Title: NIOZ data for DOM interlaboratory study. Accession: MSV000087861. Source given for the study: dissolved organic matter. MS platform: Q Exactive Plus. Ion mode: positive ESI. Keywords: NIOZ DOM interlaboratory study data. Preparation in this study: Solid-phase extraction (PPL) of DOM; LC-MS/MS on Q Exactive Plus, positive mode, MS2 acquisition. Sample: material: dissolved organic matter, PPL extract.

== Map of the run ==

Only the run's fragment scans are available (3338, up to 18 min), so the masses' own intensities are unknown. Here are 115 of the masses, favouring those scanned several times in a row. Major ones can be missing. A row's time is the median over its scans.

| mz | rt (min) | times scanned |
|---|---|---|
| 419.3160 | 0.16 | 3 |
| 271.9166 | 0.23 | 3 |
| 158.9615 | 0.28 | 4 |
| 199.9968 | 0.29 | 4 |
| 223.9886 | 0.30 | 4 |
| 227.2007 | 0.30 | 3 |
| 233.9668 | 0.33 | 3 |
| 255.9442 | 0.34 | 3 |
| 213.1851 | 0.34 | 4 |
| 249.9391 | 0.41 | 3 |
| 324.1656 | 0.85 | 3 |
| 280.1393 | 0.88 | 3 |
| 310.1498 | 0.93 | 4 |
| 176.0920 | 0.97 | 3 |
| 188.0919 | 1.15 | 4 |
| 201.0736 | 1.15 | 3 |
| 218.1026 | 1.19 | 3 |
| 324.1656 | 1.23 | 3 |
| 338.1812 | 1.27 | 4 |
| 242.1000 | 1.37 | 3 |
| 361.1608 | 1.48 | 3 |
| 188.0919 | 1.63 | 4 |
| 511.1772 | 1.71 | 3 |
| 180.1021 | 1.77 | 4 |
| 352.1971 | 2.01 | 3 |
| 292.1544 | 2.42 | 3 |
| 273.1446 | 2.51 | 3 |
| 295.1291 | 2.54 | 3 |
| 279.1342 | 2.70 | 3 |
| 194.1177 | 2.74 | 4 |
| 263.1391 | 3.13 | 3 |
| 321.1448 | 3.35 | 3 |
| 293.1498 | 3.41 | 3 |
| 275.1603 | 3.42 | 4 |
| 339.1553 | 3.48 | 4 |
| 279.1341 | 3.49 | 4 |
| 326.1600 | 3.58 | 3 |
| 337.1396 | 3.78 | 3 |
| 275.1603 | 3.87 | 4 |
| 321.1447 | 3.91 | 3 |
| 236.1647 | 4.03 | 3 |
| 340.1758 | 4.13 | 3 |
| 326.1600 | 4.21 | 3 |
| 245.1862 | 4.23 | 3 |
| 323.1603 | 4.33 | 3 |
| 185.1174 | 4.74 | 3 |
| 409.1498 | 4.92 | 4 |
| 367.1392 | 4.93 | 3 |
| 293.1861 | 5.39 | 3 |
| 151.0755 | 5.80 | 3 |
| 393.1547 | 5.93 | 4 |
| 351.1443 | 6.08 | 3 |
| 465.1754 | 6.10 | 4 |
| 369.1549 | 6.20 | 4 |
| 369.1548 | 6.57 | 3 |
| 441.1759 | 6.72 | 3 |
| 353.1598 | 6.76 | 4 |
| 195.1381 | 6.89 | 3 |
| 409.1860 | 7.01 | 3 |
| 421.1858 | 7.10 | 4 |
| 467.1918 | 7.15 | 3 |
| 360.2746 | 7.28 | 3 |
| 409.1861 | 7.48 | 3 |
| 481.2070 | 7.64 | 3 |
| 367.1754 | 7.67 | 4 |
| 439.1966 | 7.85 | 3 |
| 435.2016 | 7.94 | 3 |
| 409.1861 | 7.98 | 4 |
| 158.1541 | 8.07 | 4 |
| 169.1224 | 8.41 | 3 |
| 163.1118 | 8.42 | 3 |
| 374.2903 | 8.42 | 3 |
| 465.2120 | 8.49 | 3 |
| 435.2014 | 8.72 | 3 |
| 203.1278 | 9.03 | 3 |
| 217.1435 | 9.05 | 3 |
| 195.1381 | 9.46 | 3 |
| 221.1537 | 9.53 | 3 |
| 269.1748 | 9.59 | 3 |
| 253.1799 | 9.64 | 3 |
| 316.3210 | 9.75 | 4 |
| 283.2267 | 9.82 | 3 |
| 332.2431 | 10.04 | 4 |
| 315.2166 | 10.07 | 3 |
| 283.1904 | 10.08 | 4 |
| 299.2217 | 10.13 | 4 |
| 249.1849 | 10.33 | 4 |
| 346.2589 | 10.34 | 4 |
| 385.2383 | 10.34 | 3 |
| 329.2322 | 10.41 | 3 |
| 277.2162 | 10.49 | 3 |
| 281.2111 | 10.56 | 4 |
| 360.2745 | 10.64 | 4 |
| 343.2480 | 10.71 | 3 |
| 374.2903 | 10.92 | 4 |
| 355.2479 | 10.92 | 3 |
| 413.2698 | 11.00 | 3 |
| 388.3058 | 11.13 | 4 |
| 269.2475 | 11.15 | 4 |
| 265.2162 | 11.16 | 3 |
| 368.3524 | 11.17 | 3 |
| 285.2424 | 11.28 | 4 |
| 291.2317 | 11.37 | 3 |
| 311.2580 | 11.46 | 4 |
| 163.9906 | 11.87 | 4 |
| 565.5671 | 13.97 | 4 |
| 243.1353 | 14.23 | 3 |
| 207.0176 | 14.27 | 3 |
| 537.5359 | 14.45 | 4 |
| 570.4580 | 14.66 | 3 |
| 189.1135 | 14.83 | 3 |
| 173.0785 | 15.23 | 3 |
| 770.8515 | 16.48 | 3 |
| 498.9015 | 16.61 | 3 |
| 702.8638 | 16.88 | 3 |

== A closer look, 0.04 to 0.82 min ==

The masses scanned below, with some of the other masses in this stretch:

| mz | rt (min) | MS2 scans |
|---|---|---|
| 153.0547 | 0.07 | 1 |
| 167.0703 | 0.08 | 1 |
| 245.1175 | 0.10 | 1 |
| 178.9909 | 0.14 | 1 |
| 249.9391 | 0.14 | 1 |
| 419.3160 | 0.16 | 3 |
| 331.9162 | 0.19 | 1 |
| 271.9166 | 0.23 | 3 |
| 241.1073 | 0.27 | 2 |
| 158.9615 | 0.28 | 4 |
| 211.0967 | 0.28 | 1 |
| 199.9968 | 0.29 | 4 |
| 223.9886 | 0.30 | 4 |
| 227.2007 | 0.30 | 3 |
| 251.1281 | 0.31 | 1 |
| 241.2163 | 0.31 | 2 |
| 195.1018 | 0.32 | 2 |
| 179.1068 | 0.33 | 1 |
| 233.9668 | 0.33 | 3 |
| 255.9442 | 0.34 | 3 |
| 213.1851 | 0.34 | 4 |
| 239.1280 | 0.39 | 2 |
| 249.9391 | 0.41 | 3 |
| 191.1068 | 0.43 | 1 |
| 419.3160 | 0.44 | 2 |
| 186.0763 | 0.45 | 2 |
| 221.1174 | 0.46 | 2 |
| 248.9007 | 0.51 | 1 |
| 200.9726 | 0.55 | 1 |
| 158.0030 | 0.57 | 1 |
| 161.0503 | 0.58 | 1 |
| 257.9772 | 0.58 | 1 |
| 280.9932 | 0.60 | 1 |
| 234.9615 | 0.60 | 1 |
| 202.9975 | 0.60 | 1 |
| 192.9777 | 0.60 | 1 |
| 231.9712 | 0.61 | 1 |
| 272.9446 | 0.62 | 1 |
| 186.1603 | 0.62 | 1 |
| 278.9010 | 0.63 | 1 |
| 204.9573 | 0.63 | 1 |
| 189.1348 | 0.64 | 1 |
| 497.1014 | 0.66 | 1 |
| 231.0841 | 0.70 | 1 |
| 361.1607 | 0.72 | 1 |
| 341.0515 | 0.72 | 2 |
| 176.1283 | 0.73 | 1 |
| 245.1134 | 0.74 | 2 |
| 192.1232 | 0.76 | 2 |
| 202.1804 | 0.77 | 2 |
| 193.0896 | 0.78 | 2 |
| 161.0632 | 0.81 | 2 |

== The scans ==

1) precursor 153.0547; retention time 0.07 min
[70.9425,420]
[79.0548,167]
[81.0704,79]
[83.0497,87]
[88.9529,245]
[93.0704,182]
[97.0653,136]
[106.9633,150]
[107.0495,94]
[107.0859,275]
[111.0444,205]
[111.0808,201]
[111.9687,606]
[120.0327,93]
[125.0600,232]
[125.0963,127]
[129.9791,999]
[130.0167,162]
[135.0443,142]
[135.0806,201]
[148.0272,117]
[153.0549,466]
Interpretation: The ion is C8H9O3+. Some main peaks are unassigned, so the spectrum may be mixed.

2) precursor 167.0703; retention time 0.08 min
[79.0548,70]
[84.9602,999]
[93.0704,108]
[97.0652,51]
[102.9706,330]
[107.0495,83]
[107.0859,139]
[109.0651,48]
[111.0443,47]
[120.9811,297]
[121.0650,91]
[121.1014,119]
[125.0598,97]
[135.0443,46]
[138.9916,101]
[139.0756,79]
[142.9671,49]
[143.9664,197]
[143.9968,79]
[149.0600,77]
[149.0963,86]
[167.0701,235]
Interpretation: Likely formula C9H10O3 ([M+H]+, ion C9H11O3+). Some main peaks are unassigned, so the spectrum may be mixed.

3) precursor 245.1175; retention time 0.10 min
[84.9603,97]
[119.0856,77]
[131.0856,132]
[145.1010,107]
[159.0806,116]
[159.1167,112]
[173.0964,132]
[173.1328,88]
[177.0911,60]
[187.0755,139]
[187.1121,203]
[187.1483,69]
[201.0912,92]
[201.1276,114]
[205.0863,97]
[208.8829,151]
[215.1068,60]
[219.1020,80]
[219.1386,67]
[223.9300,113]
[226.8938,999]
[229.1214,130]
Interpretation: Best ion formula, uncertain: C15H17O3+. Some main peaks are unassigned, so the spectrum may be mixed.

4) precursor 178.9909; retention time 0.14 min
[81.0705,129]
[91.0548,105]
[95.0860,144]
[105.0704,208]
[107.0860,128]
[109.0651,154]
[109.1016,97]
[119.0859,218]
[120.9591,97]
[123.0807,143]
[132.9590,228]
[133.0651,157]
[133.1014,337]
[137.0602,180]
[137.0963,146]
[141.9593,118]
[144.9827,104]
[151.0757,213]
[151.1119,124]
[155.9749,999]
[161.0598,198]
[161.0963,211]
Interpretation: Likely inorganic or metal-containing ion.

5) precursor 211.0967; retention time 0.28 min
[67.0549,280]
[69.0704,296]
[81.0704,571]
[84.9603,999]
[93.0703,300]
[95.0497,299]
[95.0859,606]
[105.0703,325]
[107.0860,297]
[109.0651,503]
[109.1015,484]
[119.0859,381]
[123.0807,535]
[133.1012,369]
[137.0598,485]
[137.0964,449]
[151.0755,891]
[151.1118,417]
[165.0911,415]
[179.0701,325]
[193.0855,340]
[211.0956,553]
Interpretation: Losses from the precursor: H2O to 193.0855, CH2O2 to 165.0911, C2H4O2 to 151.0755, C2H2O3 to 137.0964. Small ions: 151.1118 C10H15O+, 137.0964 C9H13O+, 133.1012 C10H13+, 123.0807 C8H11O+, 119.0859 C9H11+, 109.1015 C8H13+, 109.0651 C7H9O+, 107.0860 C8H11+, 105.0703 C8H9+, 95.0859 C7H11+, 95.0497 C6H7O+, 93.0703 C7H9+, 81.0704 C6H9+, 69.0704 C5H9+, 67.0549 C5H7+. Formula: undetermined. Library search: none.

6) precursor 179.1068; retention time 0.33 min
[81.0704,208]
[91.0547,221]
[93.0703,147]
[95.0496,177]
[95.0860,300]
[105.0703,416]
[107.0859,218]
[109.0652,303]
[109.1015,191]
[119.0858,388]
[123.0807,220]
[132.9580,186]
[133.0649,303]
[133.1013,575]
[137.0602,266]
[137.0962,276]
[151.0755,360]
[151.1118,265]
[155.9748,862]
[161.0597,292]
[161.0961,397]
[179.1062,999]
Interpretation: The ion is C11H15O2+.
Annotated peaks:
- 179.1062 C11H15O2+ (precursor)
- 161.0961 C11H13O+ (loss of H2O)
- 151.1118 C10H15O+ (loss of CO)
- 151.0755 C9H11O2+ (loss of C2H4)
- 137.0962 C9H13O+ (loss of C2H2O)
- 137.0602 C8H9O2+ (loss of C3H6)
- 133.1013 C10H13+ (loss of CH2O2)
- 133.0649 C9H9O+ (loss of C2H6O)
- 123.0807 C8H11O+ (loss of C3H4O)
- 119.0858 C9H11+ (loss of C2H4O2)
- 109.1015 C8H13+ (loss of C3H2O2)
- 109.0652 C7H9O+ (loss of C4H6O)
- 107.0859 C8H11+ (loss of C3H4O2)
- 105.0703 C8H9+ (loss of C3H6O2)
- 95.0860 C7H11+ (loss of C4H4O2)
- 95.0496 C6H7O+ (loss of C5H8O)
- 93.0703 C7H9+ (loss of C4H6O2)
- 91.0547 C7H7+ (loss of C4H8O2)
- 81.0704 C6H9+ (loss of C5H6O2)

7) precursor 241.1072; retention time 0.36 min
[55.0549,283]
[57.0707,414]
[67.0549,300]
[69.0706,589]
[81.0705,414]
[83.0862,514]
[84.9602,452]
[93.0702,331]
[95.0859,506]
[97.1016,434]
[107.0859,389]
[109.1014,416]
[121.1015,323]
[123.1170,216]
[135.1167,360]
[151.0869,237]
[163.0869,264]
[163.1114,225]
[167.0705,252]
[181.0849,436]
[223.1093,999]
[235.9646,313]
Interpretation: Best ion formula, uncertain: C12H17O5+.
Annotated peaks:
- 167.0705 C9H11O3+ (loss of C3H6O2)
- 163.1114 C11H15O+ (loss of CH2O4)
- 135.1167 C10H15+
- 123.1170 C9H15+
- 121.1015 C9H13+
- 109.1014 C8H13+
- 107.0859 C8H11+
- 97.1016 C7H13+
- 95.0859 C7H11+
- 93.0702 C7H9+
- 83.0862 C6H11+
- 81.0705 C6H9+
- 69.0706 C5H9+
- 67.0549 C5H7+
- 57.0707 C4H9+
- 55.0549 C4H7+

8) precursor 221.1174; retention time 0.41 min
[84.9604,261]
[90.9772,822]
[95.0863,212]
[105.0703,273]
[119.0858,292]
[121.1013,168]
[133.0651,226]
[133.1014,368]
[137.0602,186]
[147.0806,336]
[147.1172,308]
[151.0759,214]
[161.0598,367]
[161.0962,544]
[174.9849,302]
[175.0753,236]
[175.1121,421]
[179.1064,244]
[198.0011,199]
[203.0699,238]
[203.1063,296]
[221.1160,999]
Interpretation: Losses from the precursor: H2O to 203.1063, CH2O2 to 175.1121, C2H4O2 to 161.0962, C2H2O3 to 147.1172. Small ions: 161.0962 C11H13O+, 151.0759 C9H11O2+, 147.1172 C11H15+, 147.0806 C10H11O+, 137.0602 C8H9O2+, 133.1014 C10H13+, 121.1013 C9H13+, 119.0858 C9H11+, 105.0703 C8H9+, 95.0863 C7H11+. Formula: undetermined. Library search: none.

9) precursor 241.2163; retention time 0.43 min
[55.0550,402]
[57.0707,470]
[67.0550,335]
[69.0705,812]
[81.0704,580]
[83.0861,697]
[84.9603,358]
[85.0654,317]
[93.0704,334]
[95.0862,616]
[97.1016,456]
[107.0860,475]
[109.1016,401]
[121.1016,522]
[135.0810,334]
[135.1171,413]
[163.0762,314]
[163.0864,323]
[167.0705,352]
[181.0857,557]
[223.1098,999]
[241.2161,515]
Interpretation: Likely formula C15H28O2 ([M+H]+, ion C15H29O2+).
Annotated peaks:
- 241.2161 C15H29O2+ (precursor)
- 121.1016 C9H13+
- 109.1016 C8H13+
- 107.0860 C8H11+
- 97.1016 C7H13+
- 95.0862 C7H11+
- 93.0704 C7H9+
- 85.0654 C5H9O+
- 83.0861 C6H11+
- 81.0704 C6H9+
- 69.0705 C5H9+
- 67.0550 C5H7+
- 57.0707 C4H9+
- 55.0550 C4H7+

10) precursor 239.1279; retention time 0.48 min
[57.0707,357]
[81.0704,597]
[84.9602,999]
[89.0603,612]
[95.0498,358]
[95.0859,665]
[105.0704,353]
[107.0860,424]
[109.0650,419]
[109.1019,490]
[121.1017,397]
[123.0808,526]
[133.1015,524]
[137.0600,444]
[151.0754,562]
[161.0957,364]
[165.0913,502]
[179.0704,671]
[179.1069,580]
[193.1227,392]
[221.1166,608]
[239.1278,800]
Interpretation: Likely formula C13H18O4 ([M+H]+, ion C13H19O4+).
Annotated peaks:
- 239.1278 C13H19O4+ (precursor)
- 193.1227 C12H17O2+ (loss of CH2O2)
- 179.1069 C11H15O2+ (loss of C2H4O2)
- 179.0704 C10H11O3+ (loss of C3H8O)
- 165.0913 C10H13O2+ (loss of C3H6O2)
- 161.0957 C11H13O+ (loss of C2H6O3)
- 151.0754 C9H11O2+ (loss of C4H8O2)
- 137.0600 C8H9O2+
- 133.1015 C10H13+
- 123.0808 C8H11O+
- 121.1017 C9H13+
- 109.1019 C8H13+
- 109.0650 C7H9O+
- 107.0860 C8H11+
- 105.0704 C8H9+
- 95.0859 C7H11+
- 95.0498 C6H7O+
- 89.0603 C4H9O2+
- 81.0704 C6H9+
- 57.0707 C4H9+

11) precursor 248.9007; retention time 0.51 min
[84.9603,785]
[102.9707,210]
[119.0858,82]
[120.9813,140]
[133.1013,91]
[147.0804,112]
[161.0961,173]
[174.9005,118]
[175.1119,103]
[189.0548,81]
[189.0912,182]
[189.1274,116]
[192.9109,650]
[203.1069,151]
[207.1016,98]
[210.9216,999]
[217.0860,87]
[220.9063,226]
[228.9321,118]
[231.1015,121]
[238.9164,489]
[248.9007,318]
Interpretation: Losses from the precursor: CO to 220.9063, C2H2O3 to 174.9005. Formula: undetermined. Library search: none.

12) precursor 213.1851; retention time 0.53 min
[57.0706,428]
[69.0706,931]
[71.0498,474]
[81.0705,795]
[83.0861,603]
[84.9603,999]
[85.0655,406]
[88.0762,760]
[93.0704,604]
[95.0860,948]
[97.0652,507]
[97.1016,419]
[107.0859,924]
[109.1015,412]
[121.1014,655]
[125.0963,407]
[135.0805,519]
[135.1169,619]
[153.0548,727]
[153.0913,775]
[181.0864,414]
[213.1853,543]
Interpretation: Likely formula C13H24O2 ([M+H]+, ion C13H25O2+).
Annotated peaks:
- 213.1853 C13H25O2+ (precursor)
- 135.1169 C10H15+
- 125.0963 C8H13O+ (loss of C5H12O)
- 109.1015 C8H13+
- 107.0859 C8H11+
- 97.1016 C7H13+
- 97.0652 C6H9O+
- 95.0860 C7H11+
- 93.0704 C7H9+
- 85.0655 C5H9O+
- 83.0861 C6H11+
- 81.0705 C6H9+
- 71.0498 C4H7O+
- 69.0706 C5H9+
- 57.0706 C4H9+

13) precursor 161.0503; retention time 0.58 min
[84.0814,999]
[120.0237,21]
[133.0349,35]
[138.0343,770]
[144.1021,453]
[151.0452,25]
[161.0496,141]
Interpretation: Small ions: 84.0814 C5H10N+. Formula: undetermined. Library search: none.

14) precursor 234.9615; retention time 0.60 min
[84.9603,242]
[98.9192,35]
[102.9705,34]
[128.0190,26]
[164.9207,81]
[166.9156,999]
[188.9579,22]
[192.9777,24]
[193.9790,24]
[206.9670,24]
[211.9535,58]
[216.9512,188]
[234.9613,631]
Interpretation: Likely inorganic or metal-containing ion.

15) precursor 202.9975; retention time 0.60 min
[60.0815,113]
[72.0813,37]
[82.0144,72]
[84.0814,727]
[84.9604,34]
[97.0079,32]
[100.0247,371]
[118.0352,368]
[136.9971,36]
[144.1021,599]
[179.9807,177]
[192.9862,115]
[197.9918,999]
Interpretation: Reads as magnesium adduct ion (MgC4H7N2O4S+).

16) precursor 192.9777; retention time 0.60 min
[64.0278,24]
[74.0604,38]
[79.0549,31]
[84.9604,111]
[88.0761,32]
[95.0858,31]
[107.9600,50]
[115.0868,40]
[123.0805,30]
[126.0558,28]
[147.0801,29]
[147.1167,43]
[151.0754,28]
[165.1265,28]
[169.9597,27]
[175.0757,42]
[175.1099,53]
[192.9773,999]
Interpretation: Formula: undetermined. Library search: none.

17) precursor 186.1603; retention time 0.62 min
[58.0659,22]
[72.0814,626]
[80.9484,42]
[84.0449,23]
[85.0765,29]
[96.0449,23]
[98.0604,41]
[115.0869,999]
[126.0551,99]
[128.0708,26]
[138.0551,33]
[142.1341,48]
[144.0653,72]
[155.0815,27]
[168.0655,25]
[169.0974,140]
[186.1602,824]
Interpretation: Best ion formula, uncertain: C9H20N3O+.
Annotated peaks:
- 186.1602 C9H20N3O+ (precursor)
- 142.1341 C7H16N3+ (loss of C2H4O)
- 115.0869 C5H11N2O+ (loss of C4H9N)
- 98.0604 C5H8NO+ (loss of C4H12N2)
- 72.0814 C4H10N+

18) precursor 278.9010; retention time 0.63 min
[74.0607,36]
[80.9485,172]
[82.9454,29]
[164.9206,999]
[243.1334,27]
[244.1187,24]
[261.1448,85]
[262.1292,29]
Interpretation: Likely inorganic or metal-containing ion.

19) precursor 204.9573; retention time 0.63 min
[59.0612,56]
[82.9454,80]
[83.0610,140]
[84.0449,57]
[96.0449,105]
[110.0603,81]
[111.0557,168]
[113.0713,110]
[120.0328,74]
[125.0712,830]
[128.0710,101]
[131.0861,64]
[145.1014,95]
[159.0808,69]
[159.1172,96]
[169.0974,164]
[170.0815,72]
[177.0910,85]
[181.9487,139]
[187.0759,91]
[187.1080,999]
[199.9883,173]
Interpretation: Likely inorganic or metal-containing ion. This scan alone may not settle the call.

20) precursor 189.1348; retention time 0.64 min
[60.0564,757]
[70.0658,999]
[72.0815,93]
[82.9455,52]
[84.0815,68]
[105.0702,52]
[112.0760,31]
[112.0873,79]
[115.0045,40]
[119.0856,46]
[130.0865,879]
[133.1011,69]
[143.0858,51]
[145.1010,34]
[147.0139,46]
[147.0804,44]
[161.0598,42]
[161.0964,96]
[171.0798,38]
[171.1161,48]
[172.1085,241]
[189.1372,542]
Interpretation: Losses from the precursor: NH3 to 172.1085. Small ions: 172.1085 C7H14N3O2+, 130.0865 C6H12NO2+, 112.0873 C5H10N3+, 84.0815 C5H10N+, 70.0658 C4H8N+. Formula: undetermined. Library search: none.

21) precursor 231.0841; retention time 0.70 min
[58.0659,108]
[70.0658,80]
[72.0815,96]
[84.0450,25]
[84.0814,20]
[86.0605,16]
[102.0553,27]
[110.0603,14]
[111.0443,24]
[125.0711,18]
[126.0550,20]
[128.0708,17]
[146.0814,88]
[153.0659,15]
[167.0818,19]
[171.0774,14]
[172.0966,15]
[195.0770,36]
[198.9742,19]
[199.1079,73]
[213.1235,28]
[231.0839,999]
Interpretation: Small ions: 171.0774 C7H11N2O3+, 167.0818 C8H11N2O2+, 153.0659 C7H9N2O2+, 128.0708 C6H10NO2+, 126.0550 C6H8NO2+, 125.0711 C6H9N2O+, 110.0603 C6H8NO+, 102.0553 C4H8NO2+, 86.0605 C4H8NO+, 84.0814 C5H10N+, 84.0450 C4H6NO+, 72.0815 C4H10N+, 70.0658 C4H8N+. Formula: undetermined. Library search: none.

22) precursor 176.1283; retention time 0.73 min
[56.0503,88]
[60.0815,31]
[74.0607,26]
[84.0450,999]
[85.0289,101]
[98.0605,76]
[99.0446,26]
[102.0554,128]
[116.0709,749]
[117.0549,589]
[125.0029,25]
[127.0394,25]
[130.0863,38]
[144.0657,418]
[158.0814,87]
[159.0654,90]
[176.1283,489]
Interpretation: Likely formula C8H17NO3 ([M+H]+, ion C8H18NO3+).
Annotated peaks:
- 176.1283 C8H18NO3+ (precursor)
- 117.0549 C5H9O3+ (loss of C3H9N)
- 116.0709 C5H10NO2+ (loss of C3H8O)
- 102.0554 C4H8NO2+ (loss of C4H10O)
- 98.0605 C5H8NO+
- 85.0289 C4H5O2+
- 84.0450 C4H6NO+
- 56.0503 C3H6N+

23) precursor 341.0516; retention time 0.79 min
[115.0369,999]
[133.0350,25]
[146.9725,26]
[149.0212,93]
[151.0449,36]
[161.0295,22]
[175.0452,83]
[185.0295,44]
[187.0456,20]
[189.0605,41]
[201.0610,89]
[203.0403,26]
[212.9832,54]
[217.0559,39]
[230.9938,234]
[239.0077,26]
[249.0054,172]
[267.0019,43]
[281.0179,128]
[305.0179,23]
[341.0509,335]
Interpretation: Tentatively O=S(=O)(O)CC1OC(OCC(O)CO)C(O)C(O)C1O or a related isomer (C9H18O10S, [M+Na]+). Class: Glycerolipids.
Annotated peaks:
- 341.0509 C9H18NaO10S+ (precursor)
- 249.0054 C6H10NaO7S+ (loss of C3H8O3)
- 201.0610 C5H13O8+
- 185.0295 C4H9O8+
- 115.0369 C3H8NaO3+

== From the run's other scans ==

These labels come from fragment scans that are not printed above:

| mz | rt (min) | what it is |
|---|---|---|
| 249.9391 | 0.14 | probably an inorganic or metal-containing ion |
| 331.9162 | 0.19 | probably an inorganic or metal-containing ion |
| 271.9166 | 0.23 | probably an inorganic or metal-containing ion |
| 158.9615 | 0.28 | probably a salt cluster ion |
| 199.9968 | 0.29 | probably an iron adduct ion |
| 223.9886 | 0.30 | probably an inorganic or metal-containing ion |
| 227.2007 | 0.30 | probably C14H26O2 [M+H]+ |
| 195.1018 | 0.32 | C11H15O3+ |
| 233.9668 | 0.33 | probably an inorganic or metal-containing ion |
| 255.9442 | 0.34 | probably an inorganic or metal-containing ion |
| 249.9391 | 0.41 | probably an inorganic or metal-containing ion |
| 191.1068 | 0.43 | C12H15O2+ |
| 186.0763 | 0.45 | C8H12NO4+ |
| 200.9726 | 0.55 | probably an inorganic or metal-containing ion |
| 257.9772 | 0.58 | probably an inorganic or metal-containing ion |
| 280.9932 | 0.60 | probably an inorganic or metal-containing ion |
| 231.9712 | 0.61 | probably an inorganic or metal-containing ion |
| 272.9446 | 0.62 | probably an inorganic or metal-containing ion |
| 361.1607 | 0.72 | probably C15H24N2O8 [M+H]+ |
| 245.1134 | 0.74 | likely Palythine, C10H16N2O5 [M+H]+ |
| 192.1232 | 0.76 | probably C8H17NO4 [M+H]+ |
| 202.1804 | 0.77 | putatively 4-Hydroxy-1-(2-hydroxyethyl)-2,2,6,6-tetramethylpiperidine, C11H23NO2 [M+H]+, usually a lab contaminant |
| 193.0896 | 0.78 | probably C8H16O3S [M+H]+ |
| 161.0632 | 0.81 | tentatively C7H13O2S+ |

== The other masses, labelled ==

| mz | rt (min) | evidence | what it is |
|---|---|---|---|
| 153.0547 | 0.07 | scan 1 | probably C8H9O3+ (the spectrum may be mixed) |
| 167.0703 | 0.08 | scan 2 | probably C9H10O3 [M+H]+ (the spectrum may be mixed) |
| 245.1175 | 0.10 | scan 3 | tentatively C15H17O3+ (the spectrum may be mixed) |
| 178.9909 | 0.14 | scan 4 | probably an inorganic or metal-containing ion |
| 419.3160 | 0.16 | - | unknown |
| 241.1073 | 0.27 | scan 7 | tentatively C12H17O5+ |
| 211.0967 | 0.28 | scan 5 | unknown |
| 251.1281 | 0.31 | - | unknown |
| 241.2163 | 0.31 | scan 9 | probably C15H28O2 [M+H]+ |
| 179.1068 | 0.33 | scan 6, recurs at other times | C11H15O2+ (perhaps background, or a peak's tail) |
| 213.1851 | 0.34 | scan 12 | probably C13H24O2 [M+H]+ |
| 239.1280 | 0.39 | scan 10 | probably C13H18O4 [M+H]+ |
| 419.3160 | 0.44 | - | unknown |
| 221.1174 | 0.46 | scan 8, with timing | probably [M+H-H2O]+ of the molecule that gives 239.1280 (C13H18O4) |
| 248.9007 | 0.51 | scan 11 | unknown |
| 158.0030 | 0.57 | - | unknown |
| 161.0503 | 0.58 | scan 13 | unknown |
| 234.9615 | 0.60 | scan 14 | probably an inorganic or metal-containing ion |
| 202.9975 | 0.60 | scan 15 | probably a magnesium adduct ion |
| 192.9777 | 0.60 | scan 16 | unknown |
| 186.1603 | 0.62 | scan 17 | tentatively C9H20N3O+ |
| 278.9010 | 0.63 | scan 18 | probably an inorganic or metal-containing ion |
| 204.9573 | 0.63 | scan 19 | probably an inorganic or metal-containing ion |
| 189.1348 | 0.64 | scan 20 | unknown |
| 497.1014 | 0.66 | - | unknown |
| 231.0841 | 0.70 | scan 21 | unknown |
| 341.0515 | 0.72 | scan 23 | tentatively O=S(=O)(O)CC1OC(OCC(O)CO)C(O)C(O)C1O or an isomer, C9H18O10S [M+Na]+ |
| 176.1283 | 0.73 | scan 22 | probably C8H17NO3 [M+H]+ |

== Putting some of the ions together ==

- At 0.39 min, 2 masses probably come from one molecule, C13H18O4: 239.1280 [M+H]+ and 221.1174 [M+H-H2O]+.